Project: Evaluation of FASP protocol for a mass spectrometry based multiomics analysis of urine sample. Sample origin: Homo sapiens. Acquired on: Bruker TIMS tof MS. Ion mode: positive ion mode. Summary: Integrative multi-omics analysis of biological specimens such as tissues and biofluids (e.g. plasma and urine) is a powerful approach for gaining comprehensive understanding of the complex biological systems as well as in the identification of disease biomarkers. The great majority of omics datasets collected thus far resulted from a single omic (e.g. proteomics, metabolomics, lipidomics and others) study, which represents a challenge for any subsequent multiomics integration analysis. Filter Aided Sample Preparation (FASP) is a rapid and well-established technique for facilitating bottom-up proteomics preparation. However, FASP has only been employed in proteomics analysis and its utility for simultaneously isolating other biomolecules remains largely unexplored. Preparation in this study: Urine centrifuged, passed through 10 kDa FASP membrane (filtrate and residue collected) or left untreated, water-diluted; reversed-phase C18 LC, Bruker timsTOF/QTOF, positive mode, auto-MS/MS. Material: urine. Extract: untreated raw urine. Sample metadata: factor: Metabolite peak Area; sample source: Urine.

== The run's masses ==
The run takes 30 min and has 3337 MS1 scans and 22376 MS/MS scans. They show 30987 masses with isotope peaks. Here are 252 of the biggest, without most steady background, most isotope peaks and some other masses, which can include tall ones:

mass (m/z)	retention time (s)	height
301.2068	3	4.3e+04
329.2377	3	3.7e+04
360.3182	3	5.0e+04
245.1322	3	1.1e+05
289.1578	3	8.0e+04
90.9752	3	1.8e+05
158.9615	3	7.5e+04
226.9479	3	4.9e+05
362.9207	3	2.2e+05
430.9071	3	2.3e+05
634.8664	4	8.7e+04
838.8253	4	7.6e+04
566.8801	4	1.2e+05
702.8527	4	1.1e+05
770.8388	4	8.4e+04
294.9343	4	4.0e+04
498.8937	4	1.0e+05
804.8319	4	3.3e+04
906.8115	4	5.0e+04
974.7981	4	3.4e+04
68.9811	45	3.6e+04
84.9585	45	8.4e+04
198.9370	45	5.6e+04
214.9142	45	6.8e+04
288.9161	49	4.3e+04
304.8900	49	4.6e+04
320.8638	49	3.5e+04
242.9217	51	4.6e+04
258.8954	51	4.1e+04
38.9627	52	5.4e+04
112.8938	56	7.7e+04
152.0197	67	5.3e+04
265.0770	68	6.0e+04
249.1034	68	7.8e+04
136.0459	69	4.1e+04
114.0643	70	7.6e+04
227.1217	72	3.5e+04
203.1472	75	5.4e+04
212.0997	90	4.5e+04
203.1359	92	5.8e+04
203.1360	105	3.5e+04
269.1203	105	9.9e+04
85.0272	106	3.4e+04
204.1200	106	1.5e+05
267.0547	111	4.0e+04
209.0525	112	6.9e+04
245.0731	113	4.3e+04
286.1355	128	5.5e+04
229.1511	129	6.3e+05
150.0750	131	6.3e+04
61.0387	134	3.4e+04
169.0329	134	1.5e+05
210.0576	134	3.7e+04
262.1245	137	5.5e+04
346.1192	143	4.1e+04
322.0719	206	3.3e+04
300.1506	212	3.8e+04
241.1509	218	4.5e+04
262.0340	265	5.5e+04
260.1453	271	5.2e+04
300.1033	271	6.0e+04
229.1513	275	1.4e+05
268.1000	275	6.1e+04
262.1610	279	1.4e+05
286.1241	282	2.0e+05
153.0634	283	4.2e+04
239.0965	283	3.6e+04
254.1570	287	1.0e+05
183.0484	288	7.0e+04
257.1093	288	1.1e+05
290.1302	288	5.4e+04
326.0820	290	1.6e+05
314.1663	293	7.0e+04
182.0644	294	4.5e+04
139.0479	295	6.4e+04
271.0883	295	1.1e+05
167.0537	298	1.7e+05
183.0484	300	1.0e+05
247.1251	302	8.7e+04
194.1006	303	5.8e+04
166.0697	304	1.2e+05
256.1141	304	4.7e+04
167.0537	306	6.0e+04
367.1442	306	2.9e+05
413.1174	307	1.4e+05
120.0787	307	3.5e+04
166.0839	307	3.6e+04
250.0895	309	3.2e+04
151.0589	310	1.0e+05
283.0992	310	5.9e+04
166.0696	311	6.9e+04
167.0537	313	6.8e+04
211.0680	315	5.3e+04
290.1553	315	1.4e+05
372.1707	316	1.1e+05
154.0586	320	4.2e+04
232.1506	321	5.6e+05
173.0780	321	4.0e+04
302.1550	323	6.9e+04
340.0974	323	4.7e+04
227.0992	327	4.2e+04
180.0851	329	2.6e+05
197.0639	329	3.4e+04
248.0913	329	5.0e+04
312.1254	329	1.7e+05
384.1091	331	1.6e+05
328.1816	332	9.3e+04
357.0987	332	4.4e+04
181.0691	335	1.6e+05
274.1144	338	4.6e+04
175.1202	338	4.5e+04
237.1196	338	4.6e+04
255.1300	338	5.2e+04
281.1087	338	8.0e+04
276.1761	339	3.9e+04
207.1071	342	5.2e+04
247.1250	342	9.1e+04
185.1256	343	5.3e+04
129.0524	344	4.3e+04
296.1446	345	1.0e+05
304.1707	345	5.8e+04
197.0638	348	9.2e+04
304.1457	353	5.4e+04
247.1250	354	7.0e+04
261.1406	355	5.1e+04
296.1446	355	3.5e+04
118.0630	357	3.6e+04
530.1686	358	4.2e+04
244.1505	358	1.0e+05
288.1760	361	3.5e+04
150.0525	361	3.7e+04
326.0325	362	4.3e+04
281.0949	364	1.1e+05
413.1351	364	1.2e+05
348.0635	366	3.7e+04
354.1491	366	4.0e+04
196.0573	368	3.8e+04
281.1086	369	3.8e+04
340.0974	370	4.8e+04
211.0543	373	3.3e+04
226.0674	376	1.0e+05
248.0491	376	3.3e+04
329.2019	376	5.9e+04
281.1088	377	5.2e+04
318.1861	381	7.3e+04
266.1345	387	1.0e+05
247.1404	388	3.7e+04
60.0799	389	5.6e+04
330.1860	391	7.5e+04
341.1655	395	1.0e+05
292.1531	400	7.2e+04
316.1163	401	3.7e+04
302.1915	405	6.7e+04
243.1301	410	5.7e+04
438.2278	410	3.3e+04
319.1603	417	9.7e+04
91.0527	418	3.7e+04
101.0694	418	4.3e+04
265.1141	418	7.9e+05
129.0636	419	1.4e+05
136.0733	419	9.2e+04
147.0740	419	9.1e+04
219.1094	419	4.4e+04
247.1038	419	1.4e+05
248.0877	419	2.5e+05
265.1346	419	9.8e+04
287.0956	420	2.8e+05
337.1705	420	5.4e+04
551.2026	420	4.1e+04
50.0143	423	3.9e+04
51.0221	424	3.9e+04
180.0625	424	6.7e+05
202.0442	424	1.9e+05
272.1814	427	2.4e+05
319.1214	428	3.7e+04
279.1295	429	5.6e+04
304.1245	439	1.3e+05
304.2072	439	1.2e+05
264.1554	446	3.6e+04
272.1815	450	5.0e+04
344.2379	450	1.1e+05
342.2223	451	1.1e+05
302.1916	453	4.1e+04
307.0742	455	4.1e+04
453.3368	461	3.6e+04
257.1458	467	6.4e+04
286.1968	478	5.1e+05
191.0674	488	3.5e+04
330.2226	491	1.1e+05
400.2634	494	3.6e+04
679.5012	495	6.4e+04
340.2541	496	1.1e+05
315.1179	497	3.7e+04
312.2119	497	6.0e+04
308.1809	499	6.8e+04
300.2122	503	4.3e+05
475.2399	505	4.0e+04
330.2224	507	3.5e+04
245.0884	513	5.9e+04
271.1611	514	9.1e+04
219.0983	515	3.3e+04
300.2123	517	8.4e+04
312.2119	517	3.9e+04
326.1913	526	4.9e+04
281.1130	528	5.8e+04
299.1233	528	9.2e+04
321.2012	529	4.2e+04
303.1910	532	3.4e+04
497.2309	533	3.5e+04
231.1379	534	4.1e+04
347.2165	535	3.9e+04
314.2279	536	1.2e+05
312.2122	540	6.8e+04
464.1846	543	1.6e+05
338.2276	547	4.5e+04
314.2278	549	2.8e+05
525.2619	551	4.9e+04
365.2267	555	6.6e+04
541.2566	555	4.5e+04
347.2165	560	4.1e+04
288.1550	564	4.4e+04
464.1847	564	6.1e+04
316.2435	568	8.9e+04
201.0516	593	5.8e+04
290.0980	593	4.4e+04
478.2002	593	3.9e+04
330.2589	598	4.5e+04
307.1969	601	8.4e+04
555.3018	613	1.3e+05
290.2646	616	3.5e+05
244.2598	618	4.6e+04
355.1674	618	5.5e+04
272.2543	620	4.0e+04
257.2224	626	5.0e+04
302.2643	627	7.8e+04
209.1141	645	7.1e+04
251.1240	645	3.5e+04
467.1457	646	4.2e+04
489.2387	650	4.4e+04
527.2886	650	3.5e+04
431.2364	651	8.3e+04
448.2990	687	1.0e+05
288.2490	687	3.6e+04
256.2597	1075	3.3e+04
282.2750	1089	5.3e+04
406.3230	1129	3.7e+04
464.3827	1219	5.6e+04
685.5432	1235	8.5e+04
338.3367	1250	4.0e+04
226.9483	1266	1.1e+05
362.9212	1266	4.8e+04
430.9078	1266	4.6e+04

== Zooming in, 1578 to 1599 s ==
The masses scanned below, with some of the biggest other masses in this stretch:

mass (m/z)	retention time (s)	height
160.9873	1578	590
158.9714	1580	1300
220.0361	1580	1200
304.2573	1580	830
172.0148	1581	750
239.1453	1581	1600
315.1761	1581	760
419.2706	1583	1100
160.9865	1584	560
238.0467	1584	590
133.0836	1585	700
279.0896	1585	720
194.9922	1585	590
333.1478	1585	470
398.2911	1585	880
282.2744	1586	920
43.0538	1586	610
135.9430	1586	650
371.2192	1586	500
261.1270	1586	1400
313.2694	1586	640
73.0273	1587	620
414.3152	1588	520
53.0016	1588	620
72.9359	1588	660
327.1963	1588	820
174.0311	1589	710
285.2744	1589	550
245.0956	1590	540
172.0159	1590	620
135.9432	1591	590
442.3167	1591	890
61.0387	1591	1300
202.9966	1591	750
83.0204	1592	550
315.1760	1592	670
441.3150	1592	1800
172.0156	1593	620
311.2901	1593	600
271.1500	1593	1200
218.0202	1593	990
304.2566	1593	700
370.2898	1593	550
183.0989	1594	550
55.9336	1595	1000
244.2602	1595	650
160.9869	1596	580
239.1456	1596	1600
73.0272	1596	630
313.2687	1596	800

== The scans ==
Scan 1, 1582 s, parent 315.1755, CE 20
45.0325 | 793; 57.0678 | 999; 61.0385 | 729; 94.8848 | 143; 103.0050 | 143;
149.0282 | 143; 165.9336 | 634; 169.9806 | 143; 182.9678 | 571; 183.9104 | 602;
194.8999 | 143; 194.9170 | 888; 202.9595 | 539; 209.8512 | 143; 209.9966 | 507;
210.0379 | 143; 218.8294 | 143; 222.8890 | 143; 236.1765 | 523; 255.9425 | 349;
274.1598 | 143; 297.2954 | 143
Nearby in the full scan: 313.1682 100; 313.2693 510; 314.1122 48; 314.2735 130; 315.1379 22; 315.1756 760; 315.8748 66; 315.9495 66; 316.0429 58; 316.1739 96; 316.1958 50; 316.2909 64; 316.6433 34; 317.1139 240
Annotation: By mass alone: 57.0678 C4H9+, 45.0325 C2H5O+. No formula scored well. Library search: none.

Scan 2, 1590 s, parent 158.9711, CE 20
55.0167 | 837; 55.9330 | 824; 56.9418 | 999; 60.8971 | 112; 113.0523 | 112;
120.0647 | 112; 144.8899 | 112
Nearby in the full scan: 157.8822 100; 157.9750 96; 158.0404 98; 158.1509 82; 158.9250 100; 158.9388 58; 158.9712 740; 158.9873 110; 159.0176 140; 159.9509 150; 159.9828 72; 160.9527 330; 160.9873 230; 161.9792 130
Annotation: Reads as iron adduct ion (FeC4H7O3+). This scan alone may not settle the call.

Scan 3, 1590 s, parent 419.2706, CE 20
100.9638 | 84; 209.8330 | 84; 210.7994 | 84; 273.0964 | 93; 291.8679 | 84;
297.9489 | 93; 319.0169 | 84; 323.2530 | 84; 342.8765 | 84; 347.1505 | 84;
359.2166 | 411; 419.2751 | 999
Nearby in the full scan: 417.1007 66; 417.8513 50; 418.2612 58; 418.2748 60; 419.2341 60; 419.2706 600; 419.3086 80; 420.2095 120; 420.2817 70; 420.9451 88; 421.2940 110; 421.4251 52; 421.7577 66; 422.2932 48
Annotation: Best ion formula, uncertain: C23H40NaO5+. Another ion of the same compound would help confirm this.

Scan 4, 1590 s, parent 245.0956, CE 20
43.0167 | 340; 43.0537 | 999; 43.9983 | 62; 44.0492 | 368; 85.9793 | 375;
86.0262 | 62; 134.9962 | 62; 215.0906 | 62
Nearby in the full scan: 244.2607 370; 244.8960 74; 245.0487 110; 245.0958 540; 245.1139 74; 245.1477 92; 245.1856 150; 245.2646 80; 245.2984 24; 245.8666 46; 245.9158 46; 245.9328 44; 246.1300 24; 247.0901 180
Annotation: By mass alone: 44.0492 C2H6N+, 43.0537 C3H7+, 43.0167 C2H3O+. No formula scored well. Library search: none. The spectrum may be mixed.

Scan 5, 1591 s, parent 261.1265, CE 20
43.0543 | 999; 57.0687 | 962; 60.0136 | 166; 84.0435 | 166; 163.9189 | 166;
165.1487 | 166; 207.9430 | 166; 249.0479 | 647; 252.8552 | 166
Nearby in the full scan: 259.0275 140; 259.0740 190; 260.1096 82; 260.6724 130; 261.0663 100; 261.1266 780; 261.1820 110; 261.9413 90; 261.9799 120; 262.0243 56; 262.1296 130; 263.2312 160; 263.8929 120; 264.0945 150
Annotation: Best ion formula, uncertain: C10H22NaO6+. Another ion of the same compound would help confirm this.
Annotated peaks: 43.0543 C3H7+ | 57.0687 C4H9+

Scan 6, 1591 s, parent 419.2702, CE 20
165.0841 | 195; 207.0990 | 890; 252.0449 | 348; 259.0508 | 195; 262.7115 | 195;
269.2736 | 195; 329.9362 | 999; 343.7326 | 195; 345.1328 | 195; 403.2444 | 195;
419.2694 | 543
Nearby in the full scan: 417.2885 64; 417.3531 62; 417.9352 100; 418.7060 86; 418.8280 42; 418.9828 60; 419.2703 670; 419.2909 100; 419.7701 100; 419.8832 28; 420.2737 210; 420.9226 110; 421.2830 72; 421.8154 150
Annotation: Best ion formula, uncertain: C23H40NaO5+. Another ion of the same compound would help confirm this. Much of the strong signal is not assigned to this ion.

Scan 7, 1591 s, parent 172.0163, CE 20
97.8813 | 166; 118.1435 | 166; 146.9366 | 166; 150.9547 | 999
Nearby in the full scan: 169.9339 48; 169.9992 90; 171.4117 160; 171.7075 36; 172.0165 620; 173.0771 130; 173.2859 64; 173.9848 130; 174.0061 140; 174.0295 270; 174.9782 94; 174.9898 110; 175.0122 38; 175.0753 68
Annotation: Reads as inorganic or metal-containing ion.

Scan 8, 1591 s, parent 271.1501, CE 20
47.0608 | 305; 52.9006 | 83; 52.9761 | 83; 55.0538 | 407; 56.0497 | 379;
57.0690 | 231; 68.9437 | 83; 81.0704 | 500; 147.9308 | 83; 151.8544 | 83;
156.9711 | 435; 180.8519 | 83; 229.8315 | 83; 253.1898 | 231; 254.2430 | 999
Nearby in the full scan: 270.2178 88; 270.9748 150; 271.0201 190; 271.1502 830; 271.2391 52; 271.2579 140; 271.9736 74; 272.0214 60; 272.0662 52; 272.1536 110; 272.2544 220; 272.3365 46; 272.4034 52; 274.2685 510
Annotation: By mass alone: 81.0704 C6H9+, 57.0690 C4H9+, 56.0497 C3H6N+, 55.0538 C4H7+. No formula scored well. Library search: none.

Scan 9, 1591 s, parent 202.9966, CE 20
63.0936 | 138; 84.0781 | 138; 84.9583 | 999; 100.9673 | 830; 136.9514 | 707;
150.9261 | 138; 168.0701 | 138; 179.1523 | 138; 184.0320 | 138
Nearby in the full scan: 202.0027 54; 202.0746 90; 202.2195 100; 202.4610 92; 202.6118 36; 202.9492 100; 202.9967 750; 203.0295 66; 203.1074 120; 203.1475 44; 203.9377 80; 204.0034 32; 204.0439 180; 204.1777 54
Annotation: Reads as inorganic or metal-containing ion.

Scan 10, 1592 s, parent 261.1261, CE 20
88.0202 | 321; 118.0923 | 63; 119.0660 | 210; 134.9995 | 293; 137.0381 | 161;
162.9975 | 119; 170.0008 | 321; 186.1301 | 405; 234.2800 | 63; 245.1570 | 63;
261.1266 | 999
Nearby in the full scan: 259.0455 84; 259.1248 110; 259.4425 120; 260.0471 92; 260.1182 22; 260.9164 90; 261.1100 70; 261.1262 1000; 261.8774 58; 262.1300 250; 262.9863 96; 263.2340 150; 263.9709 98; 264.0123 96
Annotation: Best ion formula, uncertain: C10H22NaO6+. Another ion of the same compound would help confirm this. Much of the strong signal is not assigned to this ion.

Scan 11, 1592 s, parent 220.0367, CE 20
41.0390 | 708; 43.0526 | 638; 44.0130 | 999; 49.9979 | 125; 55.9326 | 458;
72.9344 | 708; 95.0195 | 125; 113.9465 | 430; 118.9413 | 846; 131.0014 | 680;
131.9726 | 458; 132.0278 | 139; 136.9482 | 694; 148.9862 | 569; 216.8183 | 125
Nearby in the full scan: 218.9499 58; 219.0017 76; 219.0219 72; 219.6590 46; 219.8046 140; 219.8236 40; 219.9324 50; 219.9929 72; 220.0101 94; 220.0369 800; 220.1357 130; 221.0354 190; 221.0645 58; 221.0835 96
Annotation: Reads as inorganic or metal-containing ion. This scan alone may not settle the call.

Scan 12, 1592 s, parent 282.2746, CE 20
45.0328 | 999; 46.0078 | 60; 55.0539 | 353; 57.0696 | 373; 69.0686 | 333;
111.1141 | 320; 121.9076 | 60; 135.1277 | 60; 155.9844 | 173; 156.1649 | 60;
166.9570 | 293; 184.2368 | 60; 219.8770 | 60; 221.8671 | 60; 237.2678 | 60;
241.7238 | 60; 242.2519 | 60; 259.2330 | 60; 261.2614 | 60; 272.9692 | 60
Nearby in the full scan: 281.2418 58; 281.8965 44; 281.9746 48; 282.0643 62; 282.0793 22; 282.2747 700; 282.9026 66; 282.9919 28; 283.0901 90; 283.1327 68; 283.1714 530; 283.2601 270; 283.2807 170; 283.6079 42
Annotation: Ion formula C18H36NO+; adduct and structure open. This scan alone may not settle the call.
Annotated peaks: 45.0328 C2H5O+ | 55.0539 C4H7+ | 57.0696 C4H9+ | 69.0686 C5H9+

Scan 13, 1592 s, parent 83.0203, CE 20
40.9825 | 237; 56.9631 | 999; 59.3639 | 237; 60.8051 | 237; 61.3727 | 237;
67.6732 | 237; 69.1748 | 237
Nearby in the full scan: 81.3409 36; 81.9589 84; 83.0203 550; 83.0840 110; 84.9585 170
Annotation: Best ion formula, uncertain: CH4N2NaO+. Another ion of the same compound would help confirm this. Much of the strong signal is not assigned to this ion.

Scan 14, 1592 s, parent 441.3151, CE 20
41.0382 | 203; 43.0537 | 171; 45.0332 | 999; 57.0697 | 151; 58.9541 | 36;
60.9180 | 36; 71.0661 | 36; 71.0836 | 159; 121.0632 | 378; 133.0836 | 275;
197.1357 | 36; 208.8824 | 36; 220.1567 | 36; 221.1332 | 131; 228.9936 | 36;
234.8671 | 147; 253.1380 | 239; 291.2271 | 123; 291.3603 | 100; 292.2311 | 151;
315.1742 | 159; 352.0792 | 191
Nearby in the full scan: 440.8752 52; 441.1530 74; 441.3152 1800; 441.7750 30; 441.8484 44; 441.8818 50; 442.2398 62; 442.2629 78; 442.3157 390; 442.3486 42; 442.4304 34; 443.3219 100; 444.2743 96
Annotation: By mass alone: 71.0836 C5H11+, 57.0697 C4H9+, 45.0332 C2H5O+, 43.0537 C3H7+, 41.0382 C3H5+. No formula scored well. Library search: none.

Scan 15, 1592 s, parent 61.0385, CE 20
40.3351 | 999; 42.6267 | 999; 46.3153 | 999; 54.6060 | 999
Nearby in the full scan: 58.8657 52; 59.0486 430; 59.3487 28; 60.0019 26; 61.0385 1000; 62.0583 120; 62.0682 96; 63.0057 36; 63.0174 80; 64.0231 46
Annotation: Ion formula CH5N2O+; adduct and structure open. This scan alone may not settle the call. Much of the strong signal is not assigned to this ion.

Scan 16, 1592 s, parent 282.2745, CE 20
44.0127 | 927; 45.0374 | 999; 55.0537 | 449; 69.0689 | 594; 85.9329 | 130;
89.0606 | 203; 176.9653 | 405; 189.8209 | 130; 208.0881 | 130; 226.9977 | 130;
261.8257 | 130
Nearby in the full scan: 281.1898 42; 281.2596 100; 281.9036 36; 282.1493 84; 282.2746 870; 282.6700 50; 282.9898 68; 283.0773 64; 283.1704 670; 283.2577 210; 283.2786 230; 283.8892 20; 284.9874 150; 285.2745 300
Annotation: Best ion formula, uncertain: C18H36NO+. This scan alone may not settle the call. Much of the strong signal is not assigned to this ion.

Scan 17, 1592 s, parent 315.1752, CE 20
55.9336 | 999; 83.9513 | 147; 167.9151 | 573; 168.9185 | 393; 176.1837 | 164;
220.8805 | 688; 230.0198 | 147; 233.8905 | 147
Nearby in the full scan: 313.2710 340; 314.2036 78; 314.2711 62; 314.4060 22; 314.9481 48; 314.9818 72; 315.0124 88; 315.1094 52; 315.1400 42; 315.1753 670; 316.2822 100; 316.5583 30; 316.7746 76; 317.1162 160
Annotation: Best ion formula, uncertain: C14H28NaO6+. Much of the strong signal is not assigned to this ion.

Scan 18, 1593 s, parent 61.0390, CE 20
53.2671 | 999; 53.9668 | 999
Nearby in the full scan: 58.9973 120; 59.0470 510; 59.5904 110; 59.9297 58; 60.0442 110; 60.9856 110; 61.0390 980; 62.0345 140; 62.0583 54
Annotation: Ion formula CH5N2O+; adduct and structure open. This scan alone may not settle the call. Much of the strong signal is not assigned to this ion.

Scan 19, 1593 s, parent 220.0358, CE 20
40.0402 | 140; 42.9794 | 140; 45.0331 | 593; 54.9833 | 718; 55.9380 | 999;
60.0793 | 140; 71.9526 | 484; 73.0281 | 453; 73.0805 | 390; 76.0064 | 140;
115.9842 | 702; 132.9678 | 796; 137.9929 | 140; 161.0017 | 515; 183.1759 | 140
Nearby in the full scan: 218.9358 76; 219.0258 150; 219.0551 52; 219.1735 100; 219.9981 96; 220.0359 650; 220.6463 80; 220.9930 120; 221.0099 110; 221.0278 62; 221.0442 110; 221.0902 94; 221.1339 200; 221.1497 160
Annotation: Reads as inorganic or metal-containing ion. This scan alone may not settle the call.

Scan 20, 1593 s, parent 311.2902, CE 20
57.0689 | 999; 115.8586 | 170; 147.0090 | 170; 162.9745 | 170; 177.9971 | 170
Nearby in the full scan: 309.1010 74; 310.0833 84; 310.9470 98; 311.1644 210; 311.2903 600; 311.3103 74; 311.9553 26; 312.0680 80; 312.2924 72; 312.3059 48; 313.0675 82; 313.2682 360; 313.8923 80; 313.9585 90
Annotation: Best ion formula, uncertain: C20H39O2+.
Structure candidates for C20H38O2 [M+H]+, most likely first: oleyl acetate, CCCCCCCCC=CCCCCCCCCOC(C)=O, p=0.14 | not listed, p=0.86
Annotated peaks: 57.0689 C4H9+

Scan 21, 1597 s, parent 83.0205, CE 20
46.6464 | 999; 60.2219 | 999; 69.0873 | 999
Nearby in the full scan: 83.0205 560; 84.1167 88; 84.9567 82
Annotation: Ion formula CH4N2NaO+; adduct and structure open. Another ion of the same compound would help confirm this. Much of the strong signal is not assigned to this ion.

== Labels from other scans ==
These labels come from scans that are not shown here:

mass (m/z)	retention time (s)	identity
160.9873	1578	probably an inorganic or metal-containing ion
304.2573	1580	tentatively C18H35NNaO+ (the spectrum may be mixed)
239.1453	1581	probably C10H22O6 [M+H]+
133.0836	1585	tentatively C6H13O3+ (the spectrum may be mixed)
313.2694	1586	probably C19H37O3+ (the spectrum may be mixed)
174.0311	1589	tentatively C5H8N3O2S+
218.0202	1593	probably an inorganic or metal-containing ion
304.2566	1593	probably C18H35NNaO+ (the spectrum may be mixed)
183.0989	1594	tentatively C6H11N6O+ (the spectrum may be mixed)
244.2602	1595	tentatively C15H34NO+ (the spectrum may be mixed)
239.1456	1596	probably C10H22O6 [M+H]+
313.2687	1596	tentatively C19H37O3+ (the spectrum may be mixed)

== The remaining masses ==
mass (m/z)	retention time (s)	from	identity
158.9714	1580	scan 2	probably an iron adduct ion
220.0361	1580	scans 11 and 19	probably an inorganic or metal-containing ion
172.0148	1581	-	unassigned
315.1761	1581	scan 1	unassigned
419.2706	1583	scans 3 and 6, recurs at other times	tentatively C23H40NaO5+ (perhaps background, or a peak's tail)
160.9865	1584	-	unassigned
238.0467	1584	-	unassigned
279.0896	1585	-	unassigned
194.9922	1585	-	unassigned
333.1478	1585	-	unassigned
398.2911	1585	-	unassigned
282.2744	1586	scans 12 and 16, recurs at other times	probably C18H36NO+ (perhaps background, or a peak's tail)
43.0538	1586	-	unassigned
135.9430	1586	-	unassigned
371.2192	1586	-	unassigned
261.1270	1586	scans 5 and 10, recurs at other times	tentatively C10H22NaO6+ (perhaps background, or a peak's tail)
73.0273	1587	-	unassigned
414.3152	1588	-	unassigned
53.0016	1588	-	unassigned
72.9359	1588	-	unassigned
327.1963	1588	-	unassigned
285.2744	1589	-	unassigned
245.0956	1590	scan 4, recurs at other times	unassigned (perhaps background, or a peak's tail)
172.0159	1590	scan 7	probably an inorganic or metal-containing ion
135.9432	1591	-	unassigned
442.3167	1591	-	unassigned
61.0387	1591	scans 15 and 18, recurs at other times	probably CH5N2O+ (the spectrum may be mixed) (perhaps background, or a peak's tail)
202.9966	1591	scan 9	probably an inorganic or metal-containing ion
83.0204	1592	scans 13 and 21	tentatively CH4N2NaO+ (the spectrum may be mixed)
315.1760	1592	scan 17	tentatively C14H28NaO6+ (the spectrum may be mixed)
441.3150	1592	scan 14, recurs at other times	unassigned (perhaps background, or a peak's tail)
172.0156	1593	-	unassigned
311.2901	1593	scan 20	tentatively C20H39O2+
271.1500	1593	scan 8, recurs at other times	unassigned (perhaps background, or a peak's tail)
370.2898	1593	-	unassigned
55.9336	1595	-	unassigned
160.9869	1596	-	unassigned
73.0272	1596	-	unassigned